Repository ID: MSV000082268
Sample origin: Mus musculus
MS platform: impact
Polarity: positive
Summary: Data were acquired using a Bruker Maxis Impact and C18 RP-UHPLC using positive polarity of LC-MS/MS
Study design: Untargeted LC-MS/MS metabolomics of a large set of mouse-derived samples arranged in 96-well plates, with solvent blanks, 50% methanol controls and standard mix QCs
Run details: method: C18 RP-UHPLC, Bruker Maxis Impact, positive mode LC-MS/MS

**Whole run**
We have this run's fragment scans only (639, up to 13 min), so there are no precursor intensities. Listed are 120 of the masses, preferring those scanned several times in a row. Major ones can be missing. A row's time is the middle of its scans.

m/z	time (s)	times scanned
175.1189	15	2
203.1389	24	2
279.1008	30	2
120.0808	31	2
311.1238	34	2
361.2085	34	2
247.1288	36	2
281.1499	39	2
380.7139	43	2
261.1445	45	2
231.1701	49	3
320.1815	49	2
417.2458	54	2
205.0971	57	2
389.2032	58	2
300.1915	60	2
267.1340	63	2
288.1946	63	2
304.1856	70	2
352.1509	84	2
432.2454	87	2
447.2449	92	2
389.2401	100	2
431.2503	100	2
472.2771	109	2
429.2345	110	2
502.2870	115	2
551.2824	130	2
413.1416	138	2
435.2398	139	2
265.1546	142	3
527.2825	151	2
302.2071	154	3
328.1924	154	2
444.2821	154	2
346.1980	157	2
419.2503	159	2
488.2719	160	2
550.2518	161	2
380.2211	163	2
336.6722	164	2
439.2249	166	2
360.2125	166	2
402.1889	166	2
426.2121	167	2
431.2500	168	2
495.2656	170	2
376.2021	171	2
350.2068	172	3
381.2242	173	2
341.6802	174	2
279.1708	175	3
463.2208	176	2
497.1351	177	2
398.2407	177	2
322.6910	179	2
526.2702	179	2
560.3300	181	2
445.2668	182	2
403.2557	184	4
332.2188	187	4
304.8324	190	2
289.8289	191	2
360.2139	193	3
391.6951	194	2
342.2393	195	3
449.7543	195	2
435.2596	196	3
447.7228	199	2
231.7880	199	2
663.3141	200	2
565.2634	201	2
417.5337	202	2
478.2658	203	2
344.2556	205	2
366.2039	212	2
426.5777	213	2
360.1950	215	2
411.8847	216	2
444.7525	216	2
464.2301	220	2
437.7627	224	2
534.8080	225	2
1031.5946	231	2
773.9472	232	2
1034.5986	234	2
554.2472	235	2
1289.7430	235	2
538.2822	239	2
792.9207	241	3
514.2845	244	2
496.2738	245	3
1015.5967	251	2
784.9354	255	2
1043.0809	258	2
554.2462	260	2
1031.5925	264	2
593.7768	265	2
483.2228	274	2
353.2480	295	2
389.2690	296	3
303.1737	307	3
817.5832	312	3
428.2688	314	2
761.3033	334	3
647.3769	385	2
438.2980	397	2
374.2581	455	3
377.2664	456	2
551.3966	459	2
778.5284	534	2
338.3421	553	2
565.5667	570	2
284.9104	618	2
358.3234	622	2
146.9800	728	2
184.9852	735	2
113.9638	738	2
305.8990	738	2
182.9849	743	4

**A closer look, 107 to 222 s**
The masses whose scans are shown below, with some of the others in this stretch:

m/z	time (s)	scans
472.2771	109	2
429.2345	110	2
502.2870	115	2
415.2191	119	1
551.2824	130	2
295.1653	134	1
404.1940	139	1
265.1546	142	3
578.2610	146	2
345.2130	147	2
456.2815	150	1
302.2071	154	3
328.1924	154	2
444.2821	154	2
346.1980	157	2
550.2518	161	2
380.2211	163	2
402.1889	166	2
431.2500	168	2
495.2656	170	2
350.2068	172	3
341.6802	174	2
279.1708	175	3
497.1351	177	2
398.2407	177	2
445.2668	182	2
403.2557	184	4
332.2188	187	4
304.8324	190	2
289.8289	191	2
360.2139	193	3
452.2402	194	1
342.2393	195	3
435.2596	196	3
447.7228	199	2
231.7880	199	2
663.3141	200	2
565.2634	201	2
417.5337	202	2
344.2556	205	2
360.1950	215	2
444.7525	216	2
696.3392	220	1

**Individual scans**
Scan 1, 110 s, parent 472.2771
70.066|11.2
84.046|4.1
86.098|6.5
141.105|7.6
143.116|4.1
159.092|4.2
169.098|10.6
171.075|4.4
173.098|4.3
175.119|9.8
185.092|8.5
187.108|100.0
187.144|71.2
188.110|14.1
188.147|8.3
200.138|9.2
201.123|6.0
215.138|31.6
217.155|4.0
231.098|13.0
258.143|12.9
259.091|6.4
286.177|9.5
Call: C21H38N5O7+; most likely C21H37N5O7 as [M+H]+. No structure assigned. Likely class: Polypeptides.
Ranked candidates for C21H37N5O7 [M+H]+: CC(C)CC(NC(=O)C(N)C(C)O)C(=O)NC(C)C(=O)N1CCCC1C(=O)NC(C)C(=O)O (in silico): 0.17 | not listed: 0.83
Assigned peaks: 70.066: C4H8N+ | 159.092: C10H11N2+ | 169.098: C8H13N2O2+ | 175.119: C6H15N4O2+ | 185.092: C8H13N2O3+ | 187.108: C8H15N2O3+ | 187.144: C9H19N2O2+ | 201.123: C9H17N2O3+ | 215.138: C10H19N2O3+ | 217.155: C10H21N2O3+ | 231.098: C9H15N2O5+

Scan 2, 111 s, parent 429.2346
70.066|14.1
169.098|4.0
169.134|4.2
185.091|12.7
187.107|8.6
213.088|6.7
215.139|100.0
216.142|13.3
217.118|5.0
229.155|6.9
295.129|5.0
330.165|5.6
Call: C19H33N4O7+; most likely C19H32N4O7 as [M+H]+. No structure assigned. Likely class: Polypeptides.
Ranked candidates for C19H32N4O7 [M+H]+: CC(C)C(N)C(=O)NC(CC(=O)O)C(=O)N1CCCC1C(=O)NC(C(=O)O)C(C)C (in silico): 0.16 | not listed: 0.84
Assigned peaks: 169.098: C8H13N2O2+ | 169.134: C9H17N2O+ | 215.139: C10H19N2O3+ | 217.118: C9H17N2O4+ | 229.155: C11H21N2O3+ | 295.129: C14H19N2O5+ | 330.165: C14H24N3O6+ (C5H9NO lost)

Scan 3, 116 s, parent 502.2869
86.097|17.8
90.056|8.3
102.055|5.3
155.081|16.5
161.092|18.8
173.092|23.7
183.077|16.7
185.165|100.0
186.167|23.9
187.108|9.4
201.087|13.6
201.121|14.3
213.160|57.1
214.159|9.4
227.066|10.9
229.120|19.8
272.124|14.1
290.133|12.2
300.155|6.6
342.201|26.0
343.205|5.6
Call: C22H40N5O8+; most likely C22H39N5O8 as [M+H]+. No structure assigned. Likely class: Polypeptides.
Assigned peaks: 86.097: C5H12N+ | 90.056: C3H8NO2+ | 102.055: C4H8NO2+ | 155.081: C7H11N2O2+ | 161.092: C6H13N2O3+ | 173.092: C7H13N2O3+ | 183.077: C8H11N2O3+ | 185.165: C10H21N2O+ | 187.108: C8H15N2O3+ | 201.087: C8H13N2O4+ | 213.160: C11H21N2O2+ | 214.159: C15H20N+ | 227.066: C9H11N2O5+ | 229.120: C13H15N3O+• | 272.124: C11H18N3O5+ | 300.155: C13H22N3O5+ | 342.201: C16H28N3O5+

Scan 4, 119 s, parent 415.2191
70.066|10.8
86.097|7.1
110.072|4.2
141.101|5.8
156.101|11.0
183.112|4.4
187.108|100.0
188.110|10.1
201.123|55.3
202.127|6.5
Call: C18H31N4O7+; most likely C18H30N4O7 as [M+H]+. No structure assigned. Likely class: Polypeptides.
Ranked candidates for C18H30N4O7 [M+H]+: CCC(C)C(NC(=O)C(N)CC(=O)O)C(=O)N1CCCC1C(=O)NC(C)C(=O)O (in silico): 0.08 | CC(C)CC(NC(=O)C(N)CC(=O)O)C(=O)N1CCCC1C(=O)NC(C)C(=O)O (in silico): 0.04 | not listed: 0.88
Assigned peaks: 86.097: C5H12N+ | 141.101: C7H13N2O+ | 156.101: C8H14NO2+ | 183.112: C9H15N2O2+ | 187.108: C8H15N2O3+ | 201.123: C9H17N2O3+

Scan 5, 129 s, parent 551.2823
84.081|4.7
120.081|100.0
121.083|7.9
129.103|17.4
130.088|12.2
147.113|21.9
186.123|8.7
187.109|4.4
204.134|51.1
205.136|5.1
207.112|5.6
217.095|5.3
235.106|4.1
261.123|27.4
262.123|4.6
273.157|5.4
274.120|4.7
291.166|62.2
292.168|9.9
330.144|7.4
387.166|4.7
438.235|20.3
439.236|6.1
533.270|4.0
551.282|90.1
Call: C25H39N6O8+; most likely C25H38N6O8 as [M+H]+. No structure assigned. Likely class: Polypeptides.
Ranked candidates for C25H38N6O8 [M+H]+: CC(=O)NC(C)C(=O)NC(Cc1ccccc1)C(=O)NC(CO)C(=O)NCC(=O)NC(CCCCN)C(=O)O (in silico): 0.23 | not listed: 0.77
Assigned peaks: 84.081: C5H10N+ | 147.113: C6H15N2O2+ | 186.123: C8H16N3O2+ | 204.134: C8H18N3O3+ | 207.112: C11H15N2O2+ | 261.123: C14H17N2O3+ | 262.123: C18H16NO+ | 291.166: C11H23N4O5+ | 330.144: C17H20N3O4+ | 387.166: C19H23N4O5+ | 438.235: C20H32N5O6+ | 533.270: C25H37N6O7+ (H2O lost) | 551.282: C25H39N6O8+ precursor

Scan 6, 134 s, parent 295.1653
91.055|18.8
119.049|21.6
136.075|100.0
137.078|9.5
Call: C15H22N2O4, seen as [M+H]+. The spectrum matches H-Tyr-Leu-OH, CC(C)CC(NC(=O)C(N)Cc1ccc(O)cc1)C(=O)O (MSI level 2). The spectrum does not separate it from H-Tyr-Ile-OH (CCC(C)C(NC(=O)C(N)Cc1ccc(O)cc1)C(=O)O). Class: Carboxylic acids and derivatives.
Assigned peaks: 91.055: C7H7+ | 119.049: C8H7O+ | 136.075: C8H10NO+

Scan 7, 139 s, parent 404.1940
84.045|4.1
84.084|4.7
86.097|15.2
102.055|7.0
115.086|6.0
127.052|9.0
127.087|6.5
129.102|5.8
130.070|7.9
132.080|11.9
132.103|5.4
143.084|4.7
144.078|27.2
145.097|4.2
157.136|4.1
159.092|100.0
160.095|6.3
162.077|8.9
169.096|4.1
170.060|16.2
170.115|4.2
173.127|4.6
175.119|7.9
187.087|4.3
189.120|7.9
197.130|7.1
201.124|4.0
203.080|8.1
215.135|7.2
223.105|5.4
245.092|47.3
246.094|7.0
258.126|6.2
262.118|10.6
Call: C19H26N5O5+; most likely C19H25N5O5 as [M+H]+. No structure assigned. Likely class: Polypeptides.
Ranked candidates for C19H25N5O5 [M+H]+: CC(N)C(=O)NC(C)C(=O)NC(Cc1c[nH]c2ccccc12)C(=O)NCC(=O)O (in silico): 0.22 | not listed: 0.78
Assigned peaks: 84.045: C4H6NO+ | 86.097: C5H12N+ | 102.055: C4H8NO2+ | 115.086: C5H11N2O+ | 127.087: C6H11N2O+ | 132.080: C9H10N+ | 145.097: C6H13N2O2+ | 159.092: C10H11N2+ | 170.060: C11H8NO+ | 175.119: C6H15N4O2+ | 187.087: C11H11N2O+ | 201.124: C9H17N2O3+ | 245.092: C13H13N2O3+ | 262.118: C13H16N3O3+

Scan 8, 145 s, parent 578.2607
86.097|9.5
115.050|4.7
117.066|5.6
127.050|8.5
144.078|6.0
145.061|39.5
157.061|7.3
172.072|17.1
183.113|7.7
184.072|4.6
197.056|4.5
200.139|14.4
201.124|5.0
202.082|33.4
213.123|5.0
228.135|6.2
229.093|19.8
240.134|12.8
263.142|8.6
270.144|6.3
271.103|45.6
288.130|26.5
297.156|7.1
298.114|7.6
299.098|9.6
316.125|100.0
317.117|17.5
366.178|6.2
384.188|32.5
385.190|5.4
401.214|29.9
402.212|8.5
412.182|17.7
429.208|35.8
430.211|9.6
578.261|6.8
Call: C22H40N7O9S+; most likely C22H39N7O9S as [M+H]+. No structure assigned. Likely class: Polypeptides.
Assigned peaks: 86.097: C5H12N+ | 115.050: C4H7N2O2+ | 117.066: C4H9N2O2+ | 127.050: C5H7N2O2+ | 145.061: C5H9N2O3+ | 157.061: C6H9N2O3+ | 172.072: C6H10N3O3+ | 183.113: C9H15N2O2+ | 184.072: C7H10N3O3+ | 200.139: C9H18N3O2+ | 201.124: C9H17N2O3+ | 202.082: C7H12N3O4+ | 213.123: C10H17N2O3+ | 228.135: C10H18N3O3+ | 229.093: C8H13N4O4+ | 240.134: C11H18N3O3+ | 299.098: C11H15N4O6+ | 316.125: C11H18N5O6+ | 366.178: C16H24N5O5+ | 384.188: C16H26N5O6+ | 401.214: C16H29N6O6+ | 578.261: C22H40N7O9S+ precursor

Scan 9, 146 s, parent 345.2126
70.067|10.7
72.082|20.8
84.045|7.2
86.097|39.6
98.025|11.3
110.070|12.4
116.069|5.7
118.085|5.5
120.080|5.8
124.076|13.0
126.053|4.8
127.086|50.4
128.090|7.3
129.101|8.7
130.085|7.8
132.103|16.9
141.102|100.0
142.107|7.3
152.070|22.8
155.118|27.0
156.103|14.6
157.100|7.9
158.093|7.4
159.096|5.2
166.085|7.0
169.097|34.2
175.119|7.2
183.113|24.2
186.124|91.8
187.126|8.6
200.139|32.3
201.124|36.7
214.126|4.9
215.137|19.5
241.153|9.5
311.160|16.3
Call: C15H29N4O5+; most likely C15H28N4O5 as [M+H]+. No structure assigned.
Ranked candidates for C15H28N4O5 [M+H]+: Asn-Val-Leu, CC(C)CC(NC(=O)C(NC(=O)C(N)CC(N)=O)C(C)C)C(=O)O: 0.19 | Asn-Val-Ile, CCC(C)C(NC(=O)C(NC(=O)C(N)CC(N)=O)C(C)C)C(=O)O: 0.05 | not listed: 0.76
Assigned peaks: 84.045: C4H6NO+ | 86.097: C5H12N+ | 124.076: C7H10NO+ | 127.086: C6H11N2O+ | 132.103: C6H14NO2+ | 141.102: C7H13N2O+ | 152.070: C8H10NO2+ | 155.118: C8H15N2O+ | 158.093: C6H12N3O2+ | 169.097: C8H13N2O2+ | 175.119: C6H15N4O2+ | 183.113: C9H15N2O2+ | 186.124: C8H16N3O2+ | 200.139: C9H18N3O2+ | 201.124: C9H17N2O3+

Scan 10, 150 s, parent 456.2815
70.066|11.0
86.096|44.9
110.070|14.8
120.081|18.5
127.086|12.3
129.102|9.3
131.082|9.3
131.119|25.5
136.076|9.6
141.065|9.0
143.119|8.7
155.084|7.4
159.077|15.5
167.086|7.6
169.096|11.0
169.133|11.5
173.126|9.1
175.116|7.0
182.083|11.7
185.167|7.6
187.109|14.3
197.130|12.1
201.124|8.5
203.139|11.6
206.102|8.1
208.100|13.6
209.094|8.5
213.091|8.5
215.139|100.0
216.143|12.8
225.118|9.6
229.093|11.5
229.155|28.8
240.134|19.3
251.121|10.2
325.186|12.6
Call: Tentative composition C21H38N5O6+.
Assigned peaks: 86.096: C5H12N+ | 127.086: C6H11N2O+ | 131.082: C5H11N2O2+ | 131.119: C6H15N2O+ | 136.076: C8H10NO+ | 141.065: C6H9N2O2+ | 167.086: C13H11+ | 169.096: C6H11N5O+• | 169.133: C9H17N2O+ | 182.083: C12H10N2+• | 187.109: C8H15N2O3+ | 201.124: C9H17N2O3+ | 203.139: C9H19N2O3+ | 206.102: C8H16NO5+ | 208.100: C14H12N2+• | 213.091: C14H13O2+ | 215.139: C10H19N2O3+ | 225.118: C6H17N4O5+ | 229.093: C8H13N4O4+ | 229.155: C11H21N2O3+ | 240.134: C11H18N3O3+ | 325.186: C15H25N4O4+

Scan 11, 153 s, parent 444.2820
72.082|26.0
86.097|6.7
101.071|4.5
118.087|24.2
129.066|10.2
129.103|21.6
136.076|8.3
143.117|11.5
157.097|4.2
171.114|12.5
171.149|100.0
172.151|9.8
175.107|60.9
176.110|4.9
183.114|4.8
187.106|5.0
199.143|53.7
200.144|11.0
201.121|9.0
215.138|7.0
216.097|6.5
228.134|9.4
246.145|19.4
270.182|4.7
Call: C20H38N5O6+; most likely C20H37N5O6 as [M+H]+. No structure assigned. Likely class: Polypeptides.
Ranked candidates for C20H37N5O6 [M+H]+: CC(NC(=O)C(NC(=O)C(N)C(C)C)C(C)C)C(=O)NCC(=O)NC(C(=O)O)C(C)C (in silico): 0.21 | not listed: 0.79
Assigned peaks: 86.097: C5H12N+ | 101.071: C4H9N2O+ | 118.087: C5H12NO2+ | 129.066: C5H9N2O2+ | 136.076: C8H10NO+ | 143.117: C7H15N2O+ | 157.097: C7H13N2O2+ | 171.114: C8H15N2O2+ | 171.149: C9H19N2O+ | 175.107: C7H15N2O3+ | 183.114: C9H15N2O2+ | 215.138: C10H19N2O3+ | 216.097: C8H14N3O4+ | 228.134: C10H18N3O3+ | 246.145: C10H20N3O4+ | 270.182: C13H24N3O3+

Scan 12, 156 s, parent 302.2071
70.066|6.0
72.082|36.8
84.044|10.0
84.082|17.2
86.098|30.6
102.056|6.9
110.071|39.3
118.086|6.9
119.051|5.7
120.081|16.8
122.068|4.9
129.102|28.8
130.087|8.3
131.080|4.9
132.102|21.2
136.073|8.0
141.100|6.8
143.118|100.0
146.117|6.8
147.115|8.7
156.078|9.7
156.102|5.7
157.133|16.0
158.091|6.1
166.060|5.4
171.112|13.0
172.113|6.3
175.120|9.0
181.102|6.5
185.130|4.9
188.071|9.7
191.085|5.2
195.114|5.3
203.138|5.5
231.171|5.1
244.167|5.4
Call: C14H28N3O4+; most likely C14H27N3O4 as [M+H]+. No structure assigned.
Ranked candidates for C14H27N3O4 [M+H]+: Ala-Val-Leu, CC(C)CC(NC(=O)C(NC(=O)C(C)N)C(C)C)C(=O)O: 0.18 | Ala-Val-Ile, CCC(C)C(NC(=O)C(NC(=O)C(C)N)C(C)C)C(=O)O: 0.11 | not listed: 0.71
Assigned peaks: 70.066: C4H8N+ | 84.044: C4H6NO+ | 110.071: C5H8N3+ | 118.086: C5H12NO2+ | 130.087: C6H12NO2+ | 132.102: C6H14NO2+ | 143.118: C7H15N2O+ | 146.117: C7H16NO2+ | 156.102: C8H14NO2+ | 157.133: C8H17N2O+ | 171.112: C8H15N2O2+ | 203.138: C9H19N2O3+ (C5H9NO lost) | 231.171: C11H23N2O3+ (C3H5NO lost)

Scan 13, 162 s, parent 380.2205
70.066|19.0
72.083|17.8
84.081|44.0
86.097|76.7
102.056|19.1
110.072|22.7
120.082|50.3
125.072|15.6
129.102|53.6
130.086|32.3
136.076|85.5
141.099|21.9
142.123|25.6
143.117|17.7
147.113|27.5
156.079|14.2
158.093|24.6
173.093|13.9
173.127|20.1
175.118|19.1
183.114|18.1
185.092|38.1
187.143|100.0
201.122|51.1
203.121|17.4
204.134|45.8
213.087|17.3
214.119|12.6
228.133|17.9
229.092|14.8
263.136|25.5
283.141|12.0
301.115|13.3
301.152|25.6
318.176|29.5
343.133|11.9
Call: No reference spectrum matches. No confident formula. Low-mass fragments fit 147.113 C6H15N2O2+, 142.123 C8H16NO+, 136.076 C8H10NO+, 130.086 C6H12NO2+, 86.097 C5H12N+, 84.081 C5H10N+.

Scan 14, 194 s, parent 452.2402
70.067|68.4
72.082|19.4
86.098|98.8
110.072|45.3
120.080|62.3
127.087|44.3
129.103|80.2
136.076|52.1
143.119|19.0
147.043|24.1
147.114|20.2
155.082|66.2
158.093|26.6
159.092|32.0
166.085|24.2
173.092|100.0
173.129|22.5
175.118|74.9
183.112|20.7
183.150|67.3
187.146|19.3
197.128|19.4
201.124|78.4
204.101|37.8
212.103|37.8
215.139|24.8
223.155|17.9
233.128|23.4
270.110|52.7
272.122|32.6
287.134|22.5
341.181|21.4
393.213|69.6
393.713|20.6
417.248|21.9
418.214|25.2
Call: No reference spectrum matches. No confident formula. Low-mass fragments fit 173.129 C8H17N2O2+, 173.092 C7H13N2O3+, 159.092 C10H11N2+, 136.076 C8H10NO+, 127.087 C6H11N2O+.

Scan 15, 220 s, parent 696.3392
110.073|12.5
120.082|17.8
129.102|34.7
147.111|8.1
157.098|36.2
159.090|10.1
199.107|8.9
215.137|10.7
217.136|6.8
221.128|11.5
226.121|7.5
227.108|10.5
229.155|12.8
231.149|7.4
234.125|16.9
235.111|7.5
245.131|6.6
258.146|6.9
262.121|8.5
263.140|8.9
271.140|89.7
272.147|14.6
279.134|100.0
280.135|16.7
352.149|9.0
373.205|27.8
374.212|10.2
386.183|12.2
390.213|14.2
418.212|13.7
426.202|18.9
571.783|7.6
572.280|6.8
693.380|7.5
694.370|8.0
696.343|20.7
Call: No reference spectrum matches. No confident formula. Low-mass fragments fit 157.098 C7H13N2O2+.

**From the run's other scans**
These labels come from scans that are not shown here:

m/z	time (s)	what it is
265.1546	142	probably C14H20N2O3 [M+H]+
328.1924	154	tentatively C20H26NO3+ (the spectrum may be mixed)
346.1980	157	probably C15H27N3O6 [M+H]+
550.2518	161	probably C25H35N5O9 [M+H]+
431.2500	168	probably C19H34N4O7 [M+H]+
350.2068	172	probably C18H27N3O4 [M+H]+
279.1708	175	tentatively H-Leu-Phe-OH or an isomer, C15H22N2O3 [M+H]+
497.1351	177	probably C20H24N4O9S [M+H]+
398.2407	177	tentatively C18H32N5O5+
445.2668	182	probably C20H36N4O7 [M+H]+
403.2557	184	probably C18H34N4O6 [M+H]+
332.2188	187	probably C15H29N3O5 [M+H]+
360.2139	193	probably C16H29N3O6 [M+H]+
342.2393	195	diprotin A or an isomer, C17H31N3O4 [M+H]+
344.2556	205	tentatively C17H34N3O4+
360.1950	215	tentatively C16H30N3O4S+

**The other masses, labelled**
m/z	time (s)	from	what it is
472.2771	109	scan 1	probably C21H37N5O7 [M+H]+
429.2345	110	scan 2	probably C19H32N4O7 [M+H]+
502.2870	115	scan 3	probably C22H39N5O8 [M+H]+
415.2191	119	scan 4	probably C18H30N4O7 [M+H]+
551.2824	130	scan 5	probably C25H38N6O8 [M+H]+
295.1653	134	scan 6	putatively H-Tyr-Leu-OH or an isomer, C15H22N2O4 [M+H]+
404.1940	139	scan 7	probably C19H25N5O5 [M+H]+
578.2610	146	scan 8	probably C22H39N7O9S [M+H]+
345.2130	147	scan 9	probably C15H28N4O5 [M+H]+
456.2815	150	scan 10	tentatively C21H38N5O6+
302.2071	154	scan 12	probably C14H27N3O4 [M+H]+
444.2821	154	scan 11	probably C20H37N5O6 [M+H]+
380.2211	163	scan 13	unlabelled
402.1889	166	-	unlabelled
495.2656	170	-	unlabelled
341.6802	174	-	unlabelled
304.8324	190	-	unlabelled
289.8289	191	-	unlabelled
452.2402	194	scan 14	unlabelled
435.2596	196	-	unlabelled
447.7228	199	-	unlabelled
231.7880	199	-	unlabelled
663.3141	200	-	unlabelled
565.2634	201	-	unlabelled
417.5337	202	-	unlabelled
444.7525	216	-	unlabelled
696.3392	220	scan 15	unlabelled